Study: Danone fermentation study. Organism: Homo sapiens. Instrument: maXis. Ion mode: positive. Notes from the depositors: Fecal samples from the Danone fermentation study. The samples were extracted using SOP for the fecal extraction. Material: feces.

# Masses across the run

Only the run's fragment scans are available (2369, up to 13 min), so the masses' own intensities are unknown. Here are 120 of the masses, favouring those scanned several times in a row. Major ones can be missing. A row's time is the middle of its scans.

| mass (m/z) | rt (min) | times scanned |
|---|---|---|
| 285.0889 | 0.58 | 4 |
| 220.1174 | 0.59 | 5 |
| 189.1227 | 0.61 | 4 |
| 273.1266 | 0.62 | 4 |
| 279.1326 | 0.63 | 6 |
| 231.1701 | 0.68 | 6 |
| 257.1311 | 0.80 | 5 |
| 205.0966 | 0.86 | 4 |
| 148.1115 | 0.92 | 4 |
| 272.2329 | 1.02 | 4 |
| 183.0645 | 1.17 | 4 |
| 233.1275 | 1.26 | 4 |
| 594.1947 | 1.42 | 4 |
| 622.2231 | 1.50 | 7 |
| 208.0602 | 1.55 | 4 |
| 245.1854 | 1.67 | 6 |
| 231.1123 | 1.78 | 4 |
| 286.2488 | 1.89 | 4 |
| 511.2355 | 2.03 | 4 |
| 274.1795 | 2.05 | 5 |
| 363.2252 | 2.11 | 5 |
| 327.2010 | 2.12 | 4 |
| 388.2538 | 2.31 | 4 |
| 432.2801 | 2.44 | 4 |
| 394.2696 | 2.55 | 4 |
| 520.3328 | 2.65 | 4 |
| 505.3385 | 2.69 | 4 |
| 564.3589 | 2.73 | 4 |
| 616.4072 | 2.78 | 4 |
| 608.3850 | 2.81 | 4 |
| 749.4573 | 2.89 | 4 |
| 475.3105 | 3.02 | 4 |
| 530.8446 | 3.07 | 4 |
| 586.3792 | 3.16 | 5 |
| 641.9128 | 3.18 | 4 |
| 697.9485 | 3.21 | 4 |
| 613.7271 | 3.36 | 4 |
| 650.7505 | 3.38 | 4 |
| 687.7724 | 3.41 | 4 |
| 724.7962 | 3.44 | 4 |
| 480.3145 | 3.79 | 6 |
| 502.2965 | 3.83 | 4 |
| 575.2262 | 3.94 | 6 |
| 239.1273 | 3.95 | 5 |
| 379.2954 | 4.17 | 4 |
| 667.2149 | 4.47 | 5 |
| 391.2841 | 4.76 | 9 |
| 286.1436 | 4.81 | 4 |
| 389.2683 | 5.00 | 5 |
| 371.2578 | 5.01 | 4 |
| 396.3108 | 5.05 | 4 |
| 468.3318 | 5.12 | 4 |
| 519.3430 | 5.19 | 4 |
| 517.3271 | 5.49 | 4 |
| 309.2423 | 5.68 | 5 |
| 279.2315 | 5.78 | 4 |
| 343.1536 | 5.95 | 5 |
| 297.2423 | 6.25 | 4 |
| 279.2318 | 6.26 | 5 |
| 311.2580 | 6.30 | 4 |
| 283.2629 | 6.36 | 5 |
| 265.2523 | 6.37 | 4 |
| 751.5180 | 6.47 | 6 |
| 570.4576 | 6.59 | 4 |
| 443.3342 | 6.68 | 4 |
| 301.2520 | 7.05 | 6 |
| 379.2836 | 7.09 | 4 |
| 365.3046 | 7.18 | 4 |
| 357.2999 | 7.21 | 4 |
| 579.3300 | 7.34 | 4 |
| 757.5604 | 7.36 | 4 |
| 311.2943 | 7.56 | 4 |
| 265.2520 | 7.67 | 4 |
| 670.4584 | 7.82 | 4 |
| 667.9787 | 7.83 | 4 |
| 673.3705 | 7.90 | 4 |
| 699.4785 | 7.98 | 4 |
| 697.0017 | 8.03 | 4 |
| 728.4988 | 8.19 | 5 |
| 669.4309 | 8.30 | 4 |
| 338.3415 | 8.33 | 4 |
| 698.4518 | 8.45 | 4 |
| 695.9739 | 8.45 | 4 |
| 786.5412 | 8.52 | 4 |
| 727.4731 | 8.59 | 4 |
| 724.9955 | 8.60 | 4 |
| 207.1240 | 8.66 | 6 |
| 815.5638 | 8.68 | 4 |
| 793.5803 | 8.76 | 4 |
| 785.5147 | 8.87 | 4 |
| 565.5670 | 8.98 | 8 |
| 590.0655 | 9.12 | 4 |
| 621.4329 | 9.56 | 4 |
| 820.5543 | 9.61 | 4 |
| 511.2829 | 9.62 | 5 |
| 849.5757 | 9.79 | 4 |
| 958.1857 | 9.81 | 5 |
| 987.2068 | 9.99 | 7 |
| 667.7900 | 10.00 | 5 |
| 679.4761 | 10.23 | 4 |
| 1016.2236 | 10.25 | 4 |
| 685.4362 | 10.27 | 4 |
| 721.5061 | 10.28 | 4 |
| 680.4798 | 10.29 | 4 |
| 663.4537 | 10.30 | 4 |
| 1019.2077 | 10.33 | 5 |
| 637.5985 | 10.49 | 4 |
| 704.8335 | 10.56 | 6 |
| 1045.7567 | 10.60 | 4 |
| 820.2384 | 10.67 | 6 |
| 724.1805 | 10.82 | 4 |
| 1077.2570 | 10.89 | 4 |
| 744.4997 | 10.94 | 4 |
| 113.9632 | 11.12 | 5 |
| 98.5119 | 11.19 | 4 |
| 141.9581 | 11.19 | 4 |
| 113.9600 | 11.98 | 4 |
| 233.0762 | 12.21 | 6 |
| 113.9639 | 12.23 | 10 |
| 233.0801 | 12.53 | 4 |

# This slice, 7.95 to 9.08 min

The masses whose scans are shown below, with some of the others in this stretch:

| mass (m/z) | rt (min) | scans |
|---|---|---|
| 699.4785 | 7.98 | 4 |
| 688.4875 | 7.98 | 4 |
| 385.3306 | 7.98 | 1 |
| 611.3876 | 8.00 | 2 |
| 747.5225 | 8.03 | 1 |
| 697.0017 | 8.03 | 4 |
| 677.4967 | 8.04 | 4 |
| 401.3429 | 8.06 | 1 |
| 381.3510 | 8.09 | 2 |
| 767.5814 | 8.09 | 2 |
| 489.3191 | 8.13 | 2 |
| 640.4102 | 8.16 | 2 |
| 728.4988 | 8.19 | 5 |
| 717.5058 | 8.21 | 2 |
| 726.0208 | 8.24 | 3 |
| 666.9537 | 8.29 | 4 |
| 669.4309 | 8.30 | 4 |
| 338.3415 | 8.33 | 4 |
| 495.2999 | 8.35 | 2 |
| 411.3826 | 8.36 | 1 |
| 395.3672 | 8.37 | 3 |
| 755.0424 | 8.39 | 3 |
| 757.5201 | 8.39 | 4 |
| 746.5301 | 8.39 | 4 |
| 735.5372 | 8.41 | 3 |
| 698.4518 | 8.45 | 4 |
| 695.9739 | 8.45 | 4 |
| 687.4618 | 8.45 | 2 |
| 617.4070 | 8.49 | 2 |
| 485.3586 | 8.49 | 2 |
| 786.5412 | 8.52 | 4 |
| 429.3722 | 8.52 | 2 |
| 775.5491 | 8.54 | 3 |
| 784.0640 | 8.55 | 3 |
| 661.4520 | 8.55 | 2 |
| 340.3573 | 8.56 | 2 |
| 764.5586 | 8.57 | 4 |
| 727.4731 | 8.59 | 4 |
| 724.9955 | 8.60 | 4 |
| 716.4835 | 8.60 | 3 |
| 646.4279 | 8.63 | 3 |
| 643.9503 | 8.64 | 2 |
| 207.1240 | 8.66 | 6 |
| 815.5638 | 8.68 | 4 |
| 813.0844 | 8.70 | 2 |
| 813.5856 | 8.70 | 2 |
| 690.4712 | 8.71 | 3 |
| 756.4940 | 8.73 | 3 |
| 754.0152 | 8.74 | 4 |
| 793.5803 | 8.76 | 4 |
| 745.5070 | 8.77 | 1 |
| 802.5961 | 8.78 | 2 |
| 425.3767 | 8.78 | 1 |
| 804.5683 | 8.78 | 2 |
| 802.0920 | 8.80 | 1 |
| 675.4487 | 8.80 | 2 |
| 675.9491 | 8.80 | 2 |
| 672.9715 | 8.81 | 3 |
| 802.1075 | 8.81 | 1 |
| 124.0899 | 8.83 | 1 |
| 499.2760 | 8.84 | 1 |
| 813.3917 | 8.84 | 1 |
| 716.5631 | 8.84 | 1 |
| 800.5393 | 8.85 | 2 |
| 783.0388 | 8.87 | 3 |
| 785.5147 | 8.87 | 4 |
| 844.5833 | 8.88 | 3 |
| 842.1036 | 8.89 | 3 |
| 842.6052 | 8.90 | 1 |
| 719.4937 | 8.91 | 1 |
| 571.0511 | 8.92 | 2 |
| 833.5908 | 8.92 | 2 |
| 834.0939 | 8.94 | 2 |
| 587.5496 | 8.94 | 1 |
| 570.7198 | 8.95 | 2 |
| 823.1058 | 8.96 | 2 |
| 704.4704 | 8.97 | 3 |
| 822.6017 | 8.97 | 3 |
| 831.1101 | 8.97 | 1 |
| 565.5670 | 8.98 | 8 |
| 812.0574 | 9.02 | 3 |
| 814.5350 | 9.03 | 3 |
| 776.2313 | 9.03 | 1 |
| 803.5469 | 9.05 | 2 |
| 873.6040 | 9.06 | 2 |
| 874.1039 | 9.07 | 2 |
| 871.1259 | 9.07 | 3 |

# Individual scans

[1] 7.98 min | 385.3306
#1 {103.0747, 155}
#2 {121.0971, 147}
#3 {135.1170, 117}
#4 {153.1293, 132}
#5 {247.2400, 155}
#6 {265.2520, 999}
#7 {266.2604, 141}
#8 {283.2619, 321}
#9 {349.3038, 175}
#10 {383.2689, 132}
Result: C23H45O4+; most likely C23H44O4 as [M+H]+. No structure assigned. Estimated probability 0.93. Likely class: Fatty Acyls.
Peak assignments:
- 283.2619 = C18H35O2+
- 265.2520 = C18H33O+
- 135.1170 = C10H15+
- 103.0747 = C5H11O2+
Structure candidates for C23H44O4 [M+H]+, most likely first:
- 9-pentanoyloxyoctadecanoic acid, CCCCCCCCCC(CCCCCCCC(=O)O)OC(=O)CCCC, p=0.20
- 12-pentanoyloxyoctadecanoic acid, CCCCCCC(CCCCCCCCCCC(=O)O)OC(=O)CCCC, p=0.08
- 12-(3-methylbutanoyloxy)octadecanoic acid, CCCCCCC(CCCCCCCCCCC(=O)O)OC(=O)CC(C)C, p=0.05
- 12-(oxan-2-yloxy)octadecanoic acid, CCCCCCC(CCCCCCCCCCC(=O)O)OC1CCCCO1, p=0.04
- other, p=0.63

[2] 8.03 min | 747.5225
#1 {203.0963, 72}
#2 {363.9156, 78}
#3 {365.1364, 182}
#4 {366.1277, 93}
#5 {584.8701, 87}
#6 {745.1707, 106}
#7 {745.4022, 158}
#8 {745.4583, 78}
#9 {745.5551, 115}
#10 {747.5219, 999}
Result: The ion is C38H76NaO12+. Another ion of the same compound would help confirm this.

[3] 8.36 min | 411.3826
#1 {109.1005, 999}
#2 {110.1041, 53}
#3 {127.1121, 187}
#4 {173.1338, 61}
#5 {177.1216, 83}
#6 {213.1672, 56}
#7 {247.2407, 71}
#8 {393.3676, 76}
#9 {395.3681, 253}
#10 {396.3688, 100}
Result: The ion is C26H51O3+. Estimated probability 0.98. Likely class: Fatty Acyls.
Peak assignments:
- 127.1121 = C8H15O+
- 109.1005 = C8H13+

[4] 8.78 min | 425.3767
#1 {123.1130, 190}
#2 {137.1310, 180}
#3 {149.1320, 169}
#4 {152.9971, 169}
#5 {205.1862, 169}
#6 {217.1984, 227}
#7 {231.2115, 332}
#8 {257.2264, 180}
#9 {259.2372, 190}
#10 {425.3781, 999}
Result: Tentative composition C30H49O+. A better scan would help confirm this.

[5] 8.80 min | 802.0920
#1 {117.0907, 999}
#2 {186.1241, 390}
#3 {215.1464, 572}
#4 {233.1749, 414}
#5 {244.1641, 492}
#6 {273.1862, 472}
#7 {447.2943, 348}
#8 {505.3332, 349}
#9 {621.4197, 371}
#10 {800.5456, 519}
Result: By mass alone: 117.0907 C6H13O2+.

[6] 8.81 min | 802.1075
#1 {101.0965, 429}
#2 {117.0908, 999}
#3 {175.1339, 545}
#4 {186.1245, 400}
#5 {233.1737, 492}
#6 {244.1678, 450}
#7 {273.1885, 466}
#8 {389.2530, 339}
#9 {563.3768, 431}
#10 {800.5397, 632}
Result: Tentative composition C34H28NO22+. Some main peaks are unassigned, so the spectrum may be mixed.

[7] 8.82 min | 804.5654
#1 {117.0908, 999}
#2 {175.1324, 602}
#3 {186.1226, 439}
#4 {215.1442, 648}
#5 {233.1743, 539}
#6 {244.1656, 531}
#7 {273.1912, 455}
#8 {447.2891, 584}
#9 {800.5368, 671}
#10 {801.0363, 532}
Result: By mass alone: 117.0908 C6H13O2+.

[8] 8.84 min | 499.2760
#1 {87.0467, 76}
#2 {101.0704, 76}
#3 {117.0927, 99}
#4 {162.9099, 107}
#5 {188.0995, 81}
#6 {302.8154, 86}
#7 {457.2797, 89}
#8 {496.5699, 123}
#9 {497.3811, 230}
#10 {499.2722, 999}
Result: By mass alone: 101.0704 C4H9N2O+.

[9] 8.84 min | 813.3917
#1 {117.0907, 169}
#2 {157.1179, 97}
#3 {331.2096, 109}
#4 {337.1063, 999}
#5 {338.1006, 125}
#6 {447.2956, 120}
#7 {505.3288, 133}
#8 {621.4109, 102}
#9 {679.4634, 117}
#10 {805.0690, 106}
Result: By mass alone: 117.0907 C6H13O2+.

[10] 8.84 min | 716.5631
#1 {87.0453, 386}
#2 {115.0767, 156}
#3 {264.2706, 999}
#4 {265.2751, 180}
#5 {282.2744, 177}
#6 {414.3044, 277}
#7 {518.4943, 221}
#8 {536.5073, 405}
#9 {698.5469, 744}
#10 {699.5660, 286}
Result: The ion is C40H78NO9+. A better scan would help confirm this.

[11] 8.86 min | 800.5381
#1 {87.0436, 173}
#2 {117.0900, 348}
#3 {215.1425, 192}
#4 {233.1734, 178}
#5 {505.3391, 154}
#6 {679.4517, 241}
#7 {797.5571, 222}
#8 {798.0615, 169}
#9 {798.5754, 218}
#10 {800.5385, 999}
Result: Tentative composition C43H79NO10P+. A better scan would help confirm this. Estimated probability 0.66.
Peak assignments:
- 800.5385 = C43H79NO10P+ precursor
- 679.4517 = C35H68O10P+
- 505.3391 = C29H47NO6+•
- 233.1734 = C12H25O4+
- 215.1425 = C15H19O+
- 117.0900 = C6H13O2+
- 87.0436 = C4H7O2+

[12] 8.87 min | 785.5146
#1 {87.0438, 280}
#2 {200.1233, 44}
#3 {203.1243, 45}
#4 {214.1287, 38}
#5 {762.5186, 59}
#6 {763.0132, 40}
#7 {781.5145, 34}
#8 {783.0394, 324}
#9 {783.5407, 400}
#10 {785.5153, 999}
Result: By mass alone: 87.0438 C4H7O2+.

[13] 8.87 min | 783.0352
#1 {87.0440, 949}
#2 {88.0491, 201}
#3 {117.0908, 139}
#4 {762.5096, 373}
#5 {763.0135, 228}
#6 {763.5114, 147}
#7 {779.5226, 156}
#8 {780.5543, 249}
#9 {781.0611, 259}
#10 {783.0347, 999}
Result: By mass alone: 117.0908 C6H13O2+, 87.0440 C4H7O2+.

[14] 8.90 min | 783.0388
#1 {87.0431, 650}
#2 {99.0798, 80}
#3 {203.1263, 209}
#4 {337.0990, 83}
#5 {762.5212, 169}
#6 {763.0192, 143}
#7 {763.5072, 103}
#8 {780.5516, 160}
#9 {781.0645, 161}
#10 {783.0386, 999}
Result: By mass alone: 87.0431 C4H7O2+.

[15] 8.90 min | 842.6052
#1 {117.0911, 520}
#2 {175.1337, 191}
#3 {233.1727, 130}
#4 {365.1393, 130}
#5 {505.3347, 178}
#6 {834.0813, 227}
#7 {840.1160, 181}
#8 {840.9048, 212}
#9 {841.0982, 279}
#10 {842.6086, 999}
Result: By mass alone: 117.0911 C6H13O2+.

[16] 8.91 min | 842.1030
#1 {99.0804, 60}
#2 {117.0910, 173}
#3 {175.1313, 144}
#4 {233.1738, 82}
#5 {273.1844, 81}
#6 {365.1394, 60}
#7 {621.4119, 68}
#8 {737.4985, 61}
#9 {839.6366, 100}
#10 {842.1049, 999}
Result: By mass alone: 117.0910 C6H13O2+, 99.0804 C6H11O+.

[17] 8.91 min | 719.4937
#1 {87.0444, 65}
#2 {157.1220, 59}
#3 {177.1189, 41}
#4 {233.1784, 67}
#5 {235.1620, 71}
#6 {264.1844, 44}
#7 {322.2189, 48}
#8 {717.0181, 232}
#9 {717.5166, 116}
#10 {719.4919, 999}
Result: By mass alone: 157.1220 C9H17O2+, 87.0444 C4H7O2+.

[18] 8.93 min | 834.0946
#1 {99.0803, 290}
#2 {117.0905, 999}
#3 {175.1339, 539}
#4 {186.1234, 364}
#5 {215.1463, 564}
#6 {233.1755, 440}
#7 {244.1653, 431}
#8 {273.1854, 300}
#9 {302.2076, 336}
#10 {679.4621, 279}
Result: By mass alone: 99.0803 C6H11O+.

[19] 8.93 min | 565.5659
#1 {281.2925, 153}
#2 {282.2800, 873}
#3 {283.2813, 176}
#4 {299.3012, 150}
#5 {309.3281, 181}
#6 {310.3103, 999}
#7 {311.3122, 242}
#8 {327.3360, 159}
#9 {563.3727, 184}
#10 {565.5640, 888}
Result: The ion is C36H73N2O2+. A better scan would help confirm this.

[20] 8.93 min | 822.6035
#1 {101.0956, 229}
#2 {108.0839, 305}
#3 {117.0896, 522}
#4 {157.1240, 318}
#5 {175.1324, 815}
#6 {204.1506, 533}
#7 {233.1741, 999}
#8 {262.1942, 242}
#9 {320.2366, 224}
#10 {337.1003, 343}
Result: Unassigned.

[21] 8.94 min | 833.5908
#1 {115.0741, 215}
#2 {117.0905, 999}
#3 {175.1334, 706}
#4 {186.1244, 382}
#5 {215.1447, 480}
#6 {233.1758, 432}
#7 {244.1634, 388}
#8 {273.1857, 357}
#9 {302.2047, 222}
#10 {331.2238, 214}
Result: By mass alone: 117.0905 C6H13O2+.

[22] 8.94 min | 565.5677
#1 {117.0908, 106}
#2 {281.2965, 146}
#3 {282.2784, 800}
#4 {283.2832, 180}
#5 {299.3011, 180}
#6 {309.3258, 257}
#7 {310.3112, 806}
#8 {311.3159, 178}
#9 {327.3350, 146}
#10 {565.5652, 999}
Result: The ion is C36H73N2O2+. A better scan would help confirm this.

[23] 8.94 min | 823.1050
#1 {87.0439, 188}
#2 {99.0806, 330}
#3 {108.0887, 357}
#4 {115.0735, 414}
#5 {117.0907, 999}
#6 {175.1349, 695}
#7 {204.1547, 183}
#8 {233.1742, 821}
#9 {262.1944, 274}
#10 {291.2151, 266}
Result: By mass alone: 117.0907 C6H13O2+, 99.0806 C6H11O+, 87.0439 C4H7O2+.

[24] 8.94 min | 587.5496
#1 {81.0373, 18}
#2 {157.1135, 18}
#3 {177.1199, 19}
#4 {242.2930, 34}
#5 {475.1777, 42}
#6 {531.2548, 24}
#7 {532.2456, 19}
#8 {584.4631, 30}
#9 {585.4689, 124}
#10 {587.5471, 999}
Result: Tentative composition C36H72N2NaO2+. Another ion of the same compound would help confirm this.

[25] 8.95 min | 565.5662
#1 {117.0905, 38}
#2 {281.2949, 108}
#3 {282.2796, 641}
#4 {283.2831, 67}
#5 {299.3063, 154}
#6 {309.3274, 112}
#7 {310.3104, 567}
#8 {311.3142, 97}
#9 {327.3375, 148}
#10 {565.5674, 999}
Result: [M+H]+ of C36H72N2O2; probably N-[2-(hexadecanoylamino)ethyl]octadecanamide, CCCCCCCCCCCCCCCCCC(=O)NCCNC(=O)CCCCCCCCCCCCCCC or a near isomer. Estimated probability 0.71. Likely class: Fatty Acyls. A better scan would help confirm this.
Peak assignments:
- 565.5674 = C36H73N2O2+ precursor
- 327.3375 = C20H43N2O+
- 310.3104 = C20H40NO+
- 282.2796 = C18H36NO+
- 281.2949 = C18H37N2+
- 117.0905 = C6H13O2+

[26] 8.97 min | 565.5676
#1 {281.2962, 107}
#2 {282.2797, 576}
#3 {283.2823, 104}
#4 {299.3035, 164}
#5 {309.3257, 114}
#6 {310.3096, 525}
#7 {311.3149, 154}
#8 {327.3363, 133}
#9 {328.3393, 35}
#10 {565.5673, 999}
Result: The ion is C36H73N2O2+. A better scan would help confirm this.

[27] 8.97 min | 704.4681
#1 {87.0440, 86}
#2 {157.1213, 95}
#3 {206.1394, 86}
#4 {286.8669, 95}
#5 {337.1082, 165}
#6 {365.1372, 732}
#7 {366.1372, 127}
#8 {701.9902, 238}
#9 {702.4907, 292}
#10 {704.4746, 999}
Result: By mass alone: 87.0440 C4H7O2+.

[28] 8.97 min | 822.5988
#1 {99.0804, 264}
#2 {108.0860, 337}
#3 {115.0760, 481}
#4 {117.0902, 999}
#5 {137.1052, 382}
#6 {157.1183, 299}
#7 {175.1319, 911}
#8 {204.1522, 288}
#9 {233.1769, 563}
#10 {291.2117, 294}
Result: By mass alone: 99.0804 C6H11O+.

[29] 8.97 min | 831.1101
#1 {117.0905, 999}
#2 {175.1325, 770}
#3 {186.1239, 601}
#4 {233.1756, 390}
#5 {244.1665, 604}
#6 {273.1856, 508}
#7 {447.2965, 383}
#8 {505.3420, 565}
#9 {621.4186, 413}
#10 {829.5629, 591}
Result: Not annotated.

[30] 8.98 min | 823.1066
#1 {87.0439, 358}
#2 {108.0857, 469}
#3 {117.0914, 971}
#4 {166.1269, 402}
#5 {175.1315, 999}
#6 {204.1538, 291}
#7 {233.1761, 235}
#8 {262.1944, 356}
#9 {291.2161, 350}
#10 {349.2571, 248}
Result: By mass alone: 117.0914 C6H13O2+, 87.0439 C4H7O2+.

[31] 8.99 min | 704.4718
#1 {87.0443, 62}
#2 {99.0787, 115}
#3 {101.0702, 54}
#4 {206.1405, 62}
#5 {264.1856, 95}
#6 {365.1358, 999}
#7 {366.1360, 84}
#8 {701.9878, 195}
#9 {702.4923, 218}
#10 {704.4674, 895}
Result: By mass alone: 101.0702 C4H9N2O+, 87.0443 C4H7O2+.

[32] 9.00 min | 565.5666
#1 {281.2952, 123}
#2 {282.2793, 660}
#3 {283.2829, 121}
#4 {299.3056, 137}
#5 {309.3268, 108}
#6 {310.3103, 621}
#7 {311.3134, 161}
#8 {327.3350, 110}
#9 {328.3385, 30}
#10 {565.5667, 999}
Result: [M+H]+ of C36H72N2O2; probably N-[2-(hexadecanoylamino)ethyl]octadecanamide, CCCCCCCCCCCCCCCCCC(=O)NCCNC(=O)CCCCCCCCCCCCCCC or a near isomer. Estimated probability 0.73. Likely class: Fatty Acyls.
Peak assignments:
- 565.5667 = C36H73N2O2+ precursor
- 327.3350 = C20H43N2O+
- 310.3103 = C20H40NO+
- 309.3268 = C20H41N2+
- 299.3056 = C18H39N2O+
- 282.2793 = C18H36NO+
- 281.2952 = C18H37N2+

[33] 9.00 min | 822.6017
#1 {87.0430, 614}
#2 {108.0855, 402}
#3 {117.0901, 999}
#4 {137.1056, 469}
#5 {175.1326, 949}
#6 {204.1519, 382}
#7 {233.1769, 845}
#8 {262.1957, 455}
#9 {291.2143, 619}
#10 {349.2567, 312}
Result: By mass alone: 87.0430 C4H7O2+.

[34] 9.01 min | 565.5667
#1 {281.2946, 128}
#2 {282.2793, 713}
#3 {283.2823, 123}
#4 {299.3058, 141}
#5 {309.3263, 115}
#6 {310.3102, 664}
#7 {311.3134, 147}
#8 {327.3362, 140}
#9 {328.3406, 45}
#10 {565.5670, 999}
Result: [M+H]+ of C36H72N2O2; probably N-[2-(hexadecanoylamino)ethyl]octadecanamide, CCCCCCCCCCCCCCCCCC(=O)NCCNC(=O)CCCCCCCCCCCCCCC or a near isomer. Estimated probability 0.73. Likely class: Fatty Acyls.
Peak assignments:
- 565.5670 = C36H73N2O2+ precursor
- 327.3362 = C20H43N2O+
- 310.3102 = C20H40NO+
- 309.3263 = C20H41N2+
- 299.3058 = C18H39N2O+
- 282.2793 = C18H36NO+
- 281.2946 = C18H37N2+

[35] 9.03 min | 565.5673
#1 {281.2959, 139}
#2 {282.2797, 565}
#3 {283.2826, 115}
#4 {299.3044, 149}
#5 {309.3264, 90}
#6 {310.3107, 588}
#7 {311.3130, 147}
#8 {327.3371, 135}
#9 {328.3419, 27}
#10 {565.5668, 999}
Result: The ion is C36H73N2O2+. A better scan would help confirm this.

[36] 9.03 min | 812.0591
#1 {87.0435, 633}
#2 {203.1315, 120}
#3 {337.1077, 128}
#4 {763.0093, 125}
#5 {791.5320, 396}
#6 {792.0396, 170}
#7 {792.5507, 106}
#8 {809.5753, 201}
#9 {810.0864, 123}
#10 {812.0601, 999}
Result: By mass alone: 87.0435 C4H7O2+.

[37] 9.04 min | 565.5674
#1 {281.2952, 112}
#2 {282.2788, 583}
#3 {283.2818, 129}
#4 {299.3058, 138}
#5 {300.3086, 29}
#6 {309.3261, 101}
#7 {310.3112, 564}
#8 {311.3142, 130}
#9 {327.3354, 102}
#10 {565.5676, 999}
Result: [M+H]+ of C36H72N2O2; probably N-[2-(hexadecanoylamino)ethyl]octadecanamide, CCCCCCCCCCCCCCCCCC(=O)NCCNC(=O)CCCCCCCCCCCCCCC or a near isomer. Estimated probability 0.73. Likely class: Fatty Acyls.
Peak assignments:
- 565.5676 = C36H73N2O2+ precursor
- 327.3354 = C20H43N2O+
- 309.3261 = C20H41N2+
- 299.3058 = C18H39N2O+
- 282.2788 = C18H36NO+
- 281.2952 = C18H37N2+

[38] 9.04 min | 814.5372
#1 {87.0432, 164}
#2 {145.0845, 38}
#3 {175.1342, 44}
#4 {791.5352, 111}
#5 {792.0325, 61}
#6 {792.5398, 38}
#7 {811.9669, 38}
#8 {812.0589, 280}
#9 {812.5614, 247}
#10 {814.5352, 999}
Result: By mass alone: 87.0432 C4H7O2+.

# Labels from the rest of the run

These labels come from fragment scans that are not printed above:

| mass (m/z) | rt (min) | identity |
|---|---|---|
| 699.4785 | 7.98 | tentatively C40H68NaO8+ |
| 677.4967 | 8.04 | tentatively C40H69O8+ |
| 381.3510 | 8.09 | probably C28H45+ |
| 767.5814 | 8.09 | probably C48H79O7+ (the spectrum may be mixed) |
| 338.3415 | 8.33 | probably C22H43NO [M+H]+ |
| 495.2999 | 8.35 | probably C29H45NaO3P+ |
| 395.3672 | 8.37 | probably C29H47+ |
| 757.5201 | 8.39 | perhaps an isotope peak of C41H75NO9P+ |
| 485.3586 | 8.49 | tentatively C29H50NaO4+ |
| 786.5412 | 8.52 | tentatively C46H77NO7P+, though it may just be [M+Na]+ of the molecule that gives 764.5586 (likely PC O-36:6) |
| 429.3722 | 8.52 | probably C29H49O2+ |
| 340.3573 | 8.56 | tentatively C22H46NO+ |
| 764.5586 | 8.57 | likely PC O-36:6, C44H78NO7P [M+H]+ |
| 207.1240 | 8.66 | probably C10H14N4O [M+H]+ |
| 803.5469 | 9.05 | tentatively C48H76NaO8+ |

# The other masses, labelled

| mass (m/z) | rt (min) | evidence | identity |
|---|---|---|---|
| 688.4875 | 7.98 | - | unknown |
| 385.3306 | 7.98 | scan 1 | probably C23H44O4 [M+H]+ |
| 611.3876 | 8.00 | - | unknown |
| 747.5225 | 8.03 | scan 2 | probably C38H76NaO12+ |
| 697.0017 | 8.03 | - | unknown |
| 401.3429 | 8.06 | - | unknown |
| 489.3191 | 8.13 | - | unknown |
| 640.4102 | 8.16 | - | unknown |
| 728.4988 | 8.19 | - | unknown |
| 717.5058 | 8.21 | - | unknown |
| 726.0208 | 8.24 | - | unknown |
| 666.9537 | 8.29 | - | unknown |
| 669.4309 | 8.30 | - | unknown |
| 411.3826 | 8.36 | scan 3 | C26H51O3+ |
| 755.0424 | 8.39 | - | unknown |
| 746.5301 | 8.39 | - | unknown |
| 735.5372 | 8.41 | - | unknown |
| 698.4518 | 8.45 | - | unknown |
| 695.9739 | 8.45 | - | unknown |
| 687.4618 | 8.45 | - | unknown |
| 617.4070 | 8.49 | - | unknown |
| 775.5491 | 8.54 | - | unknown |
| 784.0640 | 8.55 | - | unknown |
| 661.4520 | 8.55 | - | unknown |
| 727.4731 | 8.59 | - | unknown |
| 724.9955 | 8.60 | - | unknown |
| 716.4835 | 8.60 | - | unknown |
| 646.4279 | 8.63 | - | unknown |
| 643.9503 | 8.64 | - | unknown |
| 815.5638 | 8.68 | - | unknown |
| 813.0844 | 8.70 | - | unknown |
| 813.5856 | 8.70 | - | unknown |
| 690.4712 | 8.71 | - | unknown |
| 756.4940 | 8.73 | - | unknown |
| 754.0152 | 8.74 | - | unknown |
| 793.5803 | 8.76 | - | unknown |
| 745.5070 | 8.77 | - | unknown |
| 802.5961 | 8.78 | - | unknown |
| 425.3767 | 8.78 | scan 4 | tentatively C30H49O+ |
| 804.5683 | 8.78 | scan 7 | unknown |
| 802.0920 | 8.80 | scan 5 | unknown |
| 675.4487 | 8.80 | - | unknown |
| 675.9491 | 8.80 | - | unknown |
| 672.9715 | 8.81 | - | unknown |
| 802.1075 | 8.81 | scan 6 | tentatively C34H28NO22+ (the spectrum may be mixed) |
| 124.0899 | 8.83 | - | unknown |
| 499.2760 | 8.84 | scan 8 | unknown |
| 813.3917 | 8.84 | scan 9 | unknown |
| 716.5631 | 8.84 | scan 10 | probably C40H78NO9+ |
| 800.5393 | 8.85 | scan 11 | tentatively C43H79NO10P+ |
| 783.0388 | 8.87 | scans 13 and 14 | unknown |
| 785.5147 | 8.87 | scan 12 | unknown |
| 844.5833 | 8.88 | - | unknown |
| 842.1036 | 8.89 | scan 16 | unknown |
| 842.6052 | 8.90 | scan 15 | unknown |
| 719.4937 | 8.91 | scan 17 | unknown |
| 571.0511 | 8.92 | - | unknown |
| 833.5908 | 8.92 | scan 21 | unknown |
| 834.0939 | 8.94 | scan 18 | unknown |
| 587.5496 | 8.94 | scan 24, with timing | probably [M+Na]+ of the molecule that gives 565.5670 (likely N-[2-(hexadecanoylamino)ethyl]octadecanamide or an isomer), usually a lab contaminant |
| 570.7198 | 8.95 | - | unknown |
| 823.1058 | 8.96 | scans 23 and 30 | unknown |
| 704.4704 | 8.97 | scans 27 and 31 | unknown |
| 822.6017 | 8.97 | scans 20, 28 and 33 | unknown |
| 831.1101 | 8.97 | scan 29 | unknown |
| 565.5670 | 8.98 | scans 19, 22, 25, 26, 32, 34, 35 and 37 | likely N-[2-(hexadecanoylamino)ethyl]octadecanamide or an isomer, C36H72N2O2 [M+H]+, usually a lab contaminant |
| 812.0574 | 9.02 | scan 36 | unknown |
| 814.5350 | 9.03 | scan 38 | unknown |
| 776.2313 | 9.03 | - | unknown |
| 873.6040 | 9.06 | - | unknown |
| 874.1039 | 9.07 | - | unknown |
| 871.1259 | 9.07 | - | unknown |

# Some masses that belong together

- At 8.98 min, 2 masses probably come from one molecule, likely N-[2-(hexadecanoylamino)ethyl]octadecanamide or an isomer (C36H72N2O2), usually a lab contaminant: 565.5670 [M+H]+ and 587.5496 [M+Na]+.